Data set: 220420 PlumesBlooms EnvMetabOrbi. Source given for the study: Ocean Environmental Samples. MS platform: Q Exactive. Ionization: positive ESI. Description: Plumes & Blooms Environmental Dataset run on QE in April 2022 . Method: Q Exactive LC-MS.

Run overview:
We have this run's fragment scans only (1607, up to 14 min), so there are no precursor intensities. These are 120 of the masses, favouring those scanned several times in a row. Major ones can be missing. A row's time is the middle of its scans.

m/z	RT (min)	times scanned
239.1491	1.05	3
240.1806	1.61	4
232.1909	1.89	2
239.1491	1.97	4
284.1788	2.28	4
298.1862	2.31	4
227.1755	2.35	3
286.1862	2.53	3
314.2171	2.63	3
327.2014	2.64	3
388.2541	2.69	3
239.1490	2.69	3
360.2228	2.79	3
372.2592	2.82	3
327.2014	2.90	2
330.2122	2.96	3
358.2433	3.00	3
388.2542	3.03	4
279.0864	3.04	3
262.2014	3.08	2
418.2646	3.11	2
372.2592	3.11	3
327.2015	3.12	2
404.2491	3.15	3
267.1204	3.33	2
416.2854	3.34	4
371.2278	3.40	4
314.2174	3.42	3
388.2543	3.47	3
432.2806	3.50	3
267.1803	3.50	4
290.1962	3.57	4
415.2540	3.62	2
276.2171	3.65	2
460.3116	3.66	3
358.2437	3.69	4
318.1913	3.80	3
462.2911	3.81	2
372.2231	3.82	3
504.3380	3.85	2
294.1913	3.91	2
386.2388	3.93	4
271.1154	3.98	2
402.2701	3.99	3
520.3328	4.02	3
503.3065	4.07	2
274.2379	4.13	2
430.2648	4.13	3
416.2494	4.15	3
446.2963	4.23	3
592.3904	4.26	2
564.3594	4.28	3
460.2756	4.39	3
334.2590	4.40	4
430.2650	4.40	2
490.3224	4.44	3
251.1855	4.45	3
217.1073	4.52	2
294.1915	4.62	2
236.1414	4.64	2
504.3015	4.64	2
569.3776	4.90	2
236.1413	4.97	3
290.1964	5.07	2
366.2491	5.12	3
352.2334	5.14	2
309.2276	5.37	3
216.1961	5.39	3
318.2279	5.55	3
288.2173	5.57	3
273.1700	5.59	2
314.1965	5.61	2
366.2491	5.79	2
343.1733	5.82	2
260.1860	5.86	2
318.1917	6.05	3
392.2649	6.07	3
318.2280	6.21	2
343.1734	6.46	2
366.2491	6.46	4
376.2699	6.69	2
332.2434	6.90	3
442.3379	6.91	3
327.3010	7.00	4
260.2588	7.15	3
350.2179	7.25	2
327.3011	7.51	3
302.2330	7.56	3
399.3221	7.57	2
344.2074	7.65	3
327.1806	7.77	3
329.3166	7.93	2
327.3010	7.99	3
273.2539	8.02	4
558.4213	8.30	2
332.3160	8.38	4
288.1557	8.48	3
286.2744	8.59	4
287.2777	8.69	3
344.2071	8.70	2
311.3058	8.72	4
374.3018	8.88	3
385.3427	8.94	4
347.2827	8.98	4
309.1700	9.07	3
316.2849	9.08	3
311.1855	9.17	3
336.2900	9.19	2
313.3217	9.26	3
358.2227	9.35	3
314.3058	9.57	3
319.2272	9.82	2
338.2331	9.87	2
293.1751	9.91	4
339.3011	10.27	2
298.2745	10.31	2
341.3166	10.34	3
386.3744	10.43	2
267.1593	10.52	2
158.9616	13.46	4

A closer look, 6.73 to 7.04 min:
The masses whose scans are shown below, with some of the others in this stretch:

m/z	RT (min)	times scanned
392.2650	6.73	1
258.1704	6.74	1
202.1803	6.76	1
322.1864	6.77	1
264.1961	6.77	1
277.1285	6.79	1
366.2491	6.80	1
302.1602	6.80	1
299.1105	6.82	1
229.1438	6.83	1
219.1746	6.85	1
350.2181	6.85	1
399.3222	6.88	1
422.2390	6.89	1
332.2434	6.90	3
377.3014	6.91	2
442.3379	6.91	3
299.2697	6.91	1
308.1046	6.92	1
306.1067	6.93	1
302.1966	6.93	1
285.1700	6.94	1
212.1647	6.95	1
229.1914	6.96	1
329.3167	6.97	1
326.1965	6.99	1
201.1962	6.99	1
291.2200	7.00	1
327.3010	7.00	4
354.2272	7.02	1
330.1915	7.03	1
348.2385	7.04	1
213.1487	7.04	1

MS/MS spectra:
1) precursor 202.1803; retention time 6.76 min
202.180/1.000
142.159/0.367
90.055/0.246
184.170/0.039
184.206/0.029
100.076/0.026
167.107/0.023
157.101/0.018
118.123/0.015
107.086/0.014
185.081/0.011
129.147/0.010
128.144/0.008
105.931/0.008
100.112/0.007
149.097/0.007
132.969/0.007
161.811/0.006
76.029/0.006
Likely formula C11H23NO2 ([M+H]+, ion C11H24NO2+). (p = 0.94).
Possible structures for C11H23NO2 [M+H]+ (probability): CCCCCC(CC)NC(C)C(=O)O 6%; 3-(octylamino)propanoic acid, CCCCCCCCNCCC(=O)O 5%; none of these 89%

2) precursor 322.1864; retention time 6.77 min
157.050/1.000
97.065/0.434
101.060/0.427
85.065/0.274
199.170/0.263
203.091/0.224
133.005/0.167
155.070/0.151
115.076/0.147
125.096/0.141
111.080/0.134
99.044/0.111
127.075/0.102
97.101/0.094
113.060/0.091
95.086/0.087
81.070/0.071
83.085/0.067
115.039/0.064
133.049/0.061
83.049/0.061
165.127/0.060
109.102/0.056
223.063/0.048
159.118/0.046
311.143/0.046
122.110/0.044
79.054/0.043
Ion formula probably C14H28NO7+. (p = 0.79)

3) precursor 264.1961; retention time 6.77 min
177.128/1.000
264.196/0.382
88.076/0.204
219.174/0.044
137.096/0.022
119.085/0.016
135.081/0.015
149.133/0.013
Composition C16H26NO2+; not identified further. (p = 1.00)

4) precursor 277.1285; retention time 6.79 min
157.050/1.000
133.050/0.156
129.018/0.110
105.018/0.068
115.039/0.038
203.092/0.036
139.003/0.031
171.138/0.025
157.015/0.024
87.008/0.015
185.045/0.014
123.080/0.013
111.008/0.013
[M+H]+, C12H20O7, CCOC(=O)CC(O)(CC(=O)OCC)C(=O)OCC, Triethyl citrate [level 2]

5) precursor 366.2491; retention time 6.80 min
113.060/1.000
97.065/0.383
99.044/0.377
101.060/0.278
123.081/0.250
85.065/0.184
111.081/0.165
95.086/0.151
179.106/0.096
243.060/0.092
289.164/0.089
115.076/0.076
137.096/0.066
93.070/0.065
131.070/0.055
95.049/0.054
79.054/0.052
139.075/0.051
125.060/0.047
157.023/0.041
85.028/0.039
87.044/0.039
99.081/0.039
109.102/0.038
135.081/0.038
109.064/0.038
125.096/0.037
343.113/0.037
Likely formula C17H32O7 ([M+NH4]+, ion C17H36NO7+). (p = 0.94)

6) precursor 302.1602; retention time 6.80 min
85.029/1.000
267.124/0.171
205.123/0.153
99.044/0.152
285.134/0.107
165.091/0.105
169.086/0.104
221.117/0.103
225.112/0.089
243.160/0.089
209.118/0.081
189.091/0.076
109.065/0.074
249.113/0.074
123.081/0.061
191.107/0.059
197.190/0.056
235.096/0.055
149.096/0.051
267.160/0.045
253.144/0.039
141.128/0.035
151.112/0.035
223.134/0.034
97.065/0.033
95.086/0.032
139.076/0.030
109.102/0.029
Likely formula C14H20O6 ([M+NH4]+, ion C14H24NO6+). (p = 0.99)

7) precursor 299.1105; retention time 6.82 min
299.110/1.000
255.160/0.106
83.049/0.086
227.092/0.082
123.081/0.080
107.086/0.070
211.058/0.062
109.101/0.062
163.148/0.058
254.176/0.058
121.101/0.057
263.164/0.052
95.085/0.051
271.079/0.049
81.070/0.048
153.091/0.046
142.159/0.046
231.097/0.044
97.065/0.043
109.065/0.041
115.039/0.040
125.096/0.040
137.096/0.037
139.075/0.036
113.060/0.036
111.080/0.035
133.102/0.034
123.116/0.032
Appears at about the same time as scan 4, and together they fit one molecule, C12H20O7, as [M+H]+ there and [M+Na]+ here. The ion is then C12H20NaO7+.

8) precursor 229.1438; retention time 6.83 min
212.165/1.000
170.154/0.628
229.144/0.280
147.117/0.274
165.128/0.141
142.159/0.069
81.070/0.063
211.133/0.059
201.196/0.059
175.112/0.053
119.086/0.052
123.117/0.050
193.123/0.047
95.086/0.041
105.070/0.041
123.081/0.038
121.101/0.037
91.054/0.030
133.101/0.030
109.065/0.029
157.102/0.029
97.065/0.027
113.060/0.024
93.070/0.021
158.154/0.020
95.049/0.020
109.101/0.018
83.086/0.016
Mass differences fit CH2O2 + H2O to 165.128. Ion formula probably C12H21O4+. Some main peaks are unassigned, so the spectrum may be mixed.

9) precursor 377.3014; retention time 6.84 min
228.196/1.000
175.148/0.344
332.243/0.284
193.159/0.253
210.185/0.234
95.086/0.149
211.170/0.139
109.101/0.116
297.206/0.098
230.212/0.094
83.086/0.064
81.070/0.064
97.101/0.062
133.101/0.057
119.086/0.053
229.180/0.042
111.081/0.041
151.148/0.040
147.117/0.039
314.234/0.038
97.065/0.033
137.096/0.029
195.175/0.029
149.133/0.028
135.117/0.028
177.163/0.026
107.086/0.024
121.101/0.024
Mass differences fit C2H7N to 332.243. Small ions: 109.101 C8H13+, 97.101 C7H13+, 95.086 C7H11+, 83.086 C6H11+, 81.070 C6H9+. Tentative formulas, best first: C19H41N2O5+, score 0.35.

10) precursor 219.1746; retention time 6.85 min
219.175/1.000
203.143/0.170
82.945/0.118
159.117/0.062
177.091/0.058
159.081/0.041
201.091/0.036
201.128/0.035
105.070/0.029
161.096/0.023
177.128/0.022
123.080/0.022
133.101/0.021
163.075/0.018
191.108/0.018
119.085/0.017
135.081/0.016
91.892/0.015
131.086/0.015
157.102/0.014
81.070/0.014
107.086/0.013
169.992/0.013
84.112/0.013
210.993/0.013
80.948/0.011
Composition C15H23O+; not identified further. (p = 0.98)

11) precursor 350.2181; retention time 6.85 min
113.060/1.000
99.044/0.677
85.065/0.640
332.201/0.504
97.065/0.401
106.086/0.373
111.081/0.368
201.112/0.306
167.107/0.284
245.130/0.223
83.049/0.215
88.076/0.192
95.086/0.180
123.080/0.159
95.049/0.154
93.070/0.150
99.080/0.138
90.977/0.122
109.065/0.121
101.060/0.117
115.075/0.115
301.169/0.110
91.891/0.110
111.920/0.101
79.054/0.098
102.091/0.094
Small ions: 113.060 C6H9O2+, 106.086 C4H12NO2+, 99.044 C5H7O2+, 97.065 C6H9O+, 85.065 C5H9O+. Tentative formulas, best first: C16H32NO7+, score 0.67.

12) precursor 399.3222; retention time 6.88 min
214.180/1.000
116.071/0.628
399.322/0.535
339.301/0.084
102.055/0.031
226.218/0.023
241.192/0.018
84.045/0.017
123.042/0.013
Ion formula probably C22H43N2O4+. (p = 0.64)

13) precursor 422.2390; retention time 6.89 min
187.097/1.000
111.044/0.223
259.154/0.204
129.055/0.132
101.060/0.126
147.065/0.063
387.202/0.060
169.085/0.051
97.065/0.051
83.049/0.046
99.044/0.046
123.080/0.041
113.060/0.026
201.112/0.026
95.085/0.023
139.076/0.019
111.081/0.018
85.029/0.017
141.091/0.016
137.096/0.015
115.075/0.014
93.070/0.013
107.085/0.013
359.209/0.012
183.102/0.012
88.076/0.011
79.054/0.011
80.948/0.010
Likely formula C19H32O9 ([M+NH4]+, ion C19H36NO9+). (p = 0.95)

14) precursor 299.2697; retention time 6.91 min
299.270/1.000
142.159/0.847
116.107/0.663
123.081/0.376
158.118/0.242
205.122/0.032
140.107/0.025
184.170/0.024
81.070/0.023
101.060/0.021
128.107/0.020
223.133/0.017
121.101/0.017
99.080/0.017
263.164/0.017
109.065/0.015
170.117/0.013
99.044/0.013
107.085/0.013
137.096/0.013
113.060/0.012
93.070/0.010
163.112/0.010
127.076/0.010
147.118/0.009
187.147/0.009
Ion formula probably C17H35N2O2+. Another ion of the same compound would help confirm this. (p = 0.60)

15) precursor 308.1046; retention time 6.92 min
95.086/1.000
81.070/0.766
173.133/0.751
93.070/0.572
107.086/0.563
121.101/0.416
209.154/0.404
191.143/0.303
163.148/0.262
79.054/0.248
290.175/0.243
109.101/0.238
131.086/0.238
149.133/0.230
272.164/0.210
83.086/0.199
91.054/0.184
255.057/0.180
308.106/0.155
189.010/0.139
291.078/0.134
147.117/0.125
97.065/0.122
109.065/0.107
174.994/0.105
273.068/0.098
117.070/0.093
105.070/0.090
Mass differences fit NH3 to 291.078. Small ions: 173.133 C13H17+, 107.086 C8H11+, 95.086 C7H11+, 93.070 C7H9+, 81.070 C6H9+. Tentative formulas, best first: C15H19NO4P+, score 0.74.

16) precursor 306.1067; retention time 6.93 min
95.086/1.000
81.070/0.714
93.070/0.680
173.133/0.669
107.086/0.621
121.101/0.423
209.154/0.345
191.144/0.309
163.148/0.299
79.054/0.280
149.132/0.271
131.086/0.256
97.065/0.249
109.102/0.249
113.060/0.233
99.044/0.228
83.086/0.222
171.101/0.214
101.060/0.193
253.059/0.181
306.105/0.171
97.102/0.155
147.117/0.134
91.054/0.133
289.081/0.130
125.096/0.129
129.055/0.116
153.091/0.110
Mass differences fit NH3 to 289.081. Likely formula C13H21BrO2 ([M+NH4]+, ion C13H25BrNO2+). (p = 0.71)

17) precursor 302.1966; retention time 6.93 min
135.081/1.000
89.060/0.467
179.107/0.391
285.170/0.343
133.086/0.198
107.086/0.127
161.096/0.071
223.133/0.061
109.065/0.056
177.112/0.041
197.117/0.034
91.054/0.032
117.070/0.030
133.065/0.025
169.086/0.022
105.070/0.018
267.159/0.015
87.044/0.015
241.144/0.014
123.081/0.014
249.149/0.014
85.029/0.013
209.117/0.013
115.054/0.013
Likely formula C15H24O5 ([M+NH4]+, ion C15H28NO5+). (p = 0.99).
Possible structures for C15H24O5 [M+NH4]+ (probability): 2-[2-[2-[2-(3-methylphenoxy)ethoxy]ethoxy]ethoxy]ethanol, Cc1cccc(OCCOCCOCCOCCO)c1 13%; 2-[2-[2-[2-(4-methylphenoxy)ethoxy]ethoxy]ethoxy]ethanol, Cc1ccc(OCCOCCOCCOCCO)cc1 11%; CC1=CC2OCCOCCOCCOCCOC2C=C1 10%; none of these 66%

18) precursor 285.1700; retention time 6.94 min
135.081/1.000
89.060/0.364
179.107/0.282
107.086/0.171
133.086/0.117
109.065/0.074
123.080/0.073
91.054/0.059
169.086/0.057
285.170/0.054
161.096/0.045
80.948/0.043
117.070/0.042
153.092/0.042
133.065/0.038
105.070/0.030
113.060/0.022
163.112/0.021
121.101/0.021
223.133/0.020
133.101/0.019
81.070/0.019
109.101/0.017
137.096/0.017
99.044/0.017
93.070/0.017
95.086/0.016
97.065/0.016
Composition C15H25O5+; not identified further. (p = 1.00)

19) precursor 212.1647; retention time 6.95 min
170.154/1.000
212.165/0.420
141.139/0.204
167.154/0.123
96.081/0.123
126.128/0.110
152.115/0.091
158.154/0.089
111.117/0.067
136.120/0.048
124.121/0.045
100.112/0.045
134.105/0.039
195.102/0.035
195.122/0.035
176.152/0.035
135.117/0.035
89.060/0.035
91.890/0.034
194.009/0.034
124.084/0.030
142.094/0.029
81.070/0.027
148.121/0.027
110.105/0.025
Composition C12H22NO2+; not identified further. (p = 0.98)

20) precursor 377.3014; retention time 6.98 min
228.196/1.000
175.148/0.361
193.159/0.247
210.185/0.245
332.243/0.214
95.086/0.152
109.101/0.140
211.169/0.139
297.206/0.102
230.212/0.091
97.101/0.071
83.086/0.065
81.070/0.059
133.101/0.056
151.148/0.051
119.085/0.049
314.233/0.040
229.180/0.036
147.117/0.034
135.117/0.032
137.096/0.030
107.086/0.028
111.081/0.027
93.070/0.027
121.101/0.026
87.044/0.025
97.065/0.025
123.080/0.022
Mass differences fit C2H7N to 332.243. Small ions: 109.101 C8H13+, 97.101 C7H13+, 95.086 C7H11+, 83.086 C6H11+, 81.070 C6H9+. Tentative formulas, best first: C19H41N2O5+, score 0.35.

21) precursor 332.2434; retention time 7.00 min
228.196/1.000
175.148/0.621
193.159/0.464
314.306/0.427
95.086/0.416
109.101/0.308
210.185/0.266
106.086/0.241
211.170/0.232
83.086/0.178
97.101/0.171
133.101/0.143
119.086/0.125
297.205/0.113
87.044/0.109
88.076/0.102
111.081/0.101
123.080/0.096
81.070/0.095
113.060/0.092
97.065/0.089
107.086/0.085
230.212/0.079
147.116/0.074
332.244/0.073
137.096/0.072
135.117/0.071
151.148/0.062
Ion formula probably C17H34NO5+. (p = 0.82)

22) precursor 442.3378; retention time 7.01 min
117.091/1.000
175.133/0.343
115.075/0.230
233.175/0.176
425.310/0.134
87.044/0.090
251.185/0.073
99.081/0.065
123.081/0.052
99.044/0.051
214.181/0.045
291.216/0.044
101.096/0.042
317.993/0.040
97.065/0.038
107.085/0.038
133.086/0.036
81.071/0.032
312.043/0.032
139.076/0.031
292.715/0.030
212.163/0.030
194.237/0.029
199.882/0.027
[M+NH4]+ of C21H44O8, probably PPG (7), CC(O)COC(C)COC(C)COC(C)COC(C)COC(C)COC(C)CO. (p = 0.74). Likely class: Organooxygen compounds.
Possible structures for C21H44O8 [M+NH4]+ (probability): PPG (7), CC(O)COC(C)COC(C)COC(C)COC(C)COC(C)COC(C)CO 74%; CC(O)COCC(C)OCC(C)OCC(C)OCC(C)OCC(C)OCC(C)O 4%; none of these 22%

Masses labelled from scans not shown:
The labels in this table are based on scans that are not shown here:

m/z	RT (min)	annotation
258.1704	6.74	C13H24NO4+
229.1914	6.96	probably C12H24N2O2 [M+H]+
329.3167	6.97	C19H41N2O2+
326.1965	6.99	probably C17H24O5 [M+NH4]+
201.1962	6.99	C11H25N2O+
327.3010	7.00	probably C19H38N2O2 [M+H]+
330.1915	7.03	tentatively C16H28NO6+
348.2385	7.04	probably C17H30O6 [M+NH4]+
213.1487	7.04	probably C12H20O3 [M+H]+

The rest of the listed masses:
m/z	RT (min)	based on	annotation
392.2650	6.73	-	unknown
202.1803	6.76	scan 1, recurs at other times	probably C11H23NO2 [M+H]+ (perhaps background, or a peak's tail)
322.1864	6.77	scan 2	tentatively C14H28NO7+
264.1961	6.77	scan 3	C16H26NO2+
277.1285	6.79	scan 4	putatively Triethyl citrate, C12H20O7 [M+H]+, usually a lab contaminant
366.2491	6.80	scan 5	probably C17H32O7 [M+NH4]+
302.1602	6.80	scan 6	probably C14H20O6 [M+NH4]+
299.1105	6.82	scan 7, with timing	probably [M+Na]+ of the molecule that gives 277.1285 (putatively Triethyl citrate), usually a lab contaminant
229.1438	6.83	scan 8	tentatively C12H21O4+ (the spectrum may be mixed)
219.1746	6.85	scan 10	C15H23O+
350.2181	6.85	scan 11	unknown
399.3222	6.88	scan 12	tentatively C22H43N2O4+
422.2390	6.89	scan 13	probably C19H32O9 [M+NH4]+
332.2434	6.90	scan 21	tentatively C17H34NO5+
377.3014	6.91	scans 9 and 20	unknown
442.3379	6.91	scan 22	likely PPG (7), C21H44O8 [M+NH4]+, usually a lab contaminant
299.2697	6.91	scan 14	tentatively C17H35N2O2+
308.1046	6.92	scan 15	unknown
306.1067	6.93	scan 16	probably C13H21BrO2 [M+NH4]+
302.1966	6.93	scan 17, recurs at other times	probably C15H24O5 [M+NH4]+ (perhaps background, or a peak's tail)
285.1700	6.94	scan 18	C15H25O5+
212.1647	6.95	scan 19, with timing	probably [M+H-NH3]+ of the molecule that gives 229.1914 (C12H24N2O2)
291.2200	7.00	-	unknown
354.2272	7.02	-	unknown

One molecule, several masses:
- At 6.79 min, 2 masses probably come from one molecule, putatively Triethyl citrate (C12H20O7), usually a lab contaminant: 277.1285 [M+H]+ and 299.1105 [M+Na]+.
- At 6.96 min, 2 masses probably come from one molecule, C12H24N2O2: 229.1914 [M+H]+ and 212.1647 [M+H-NH3]+.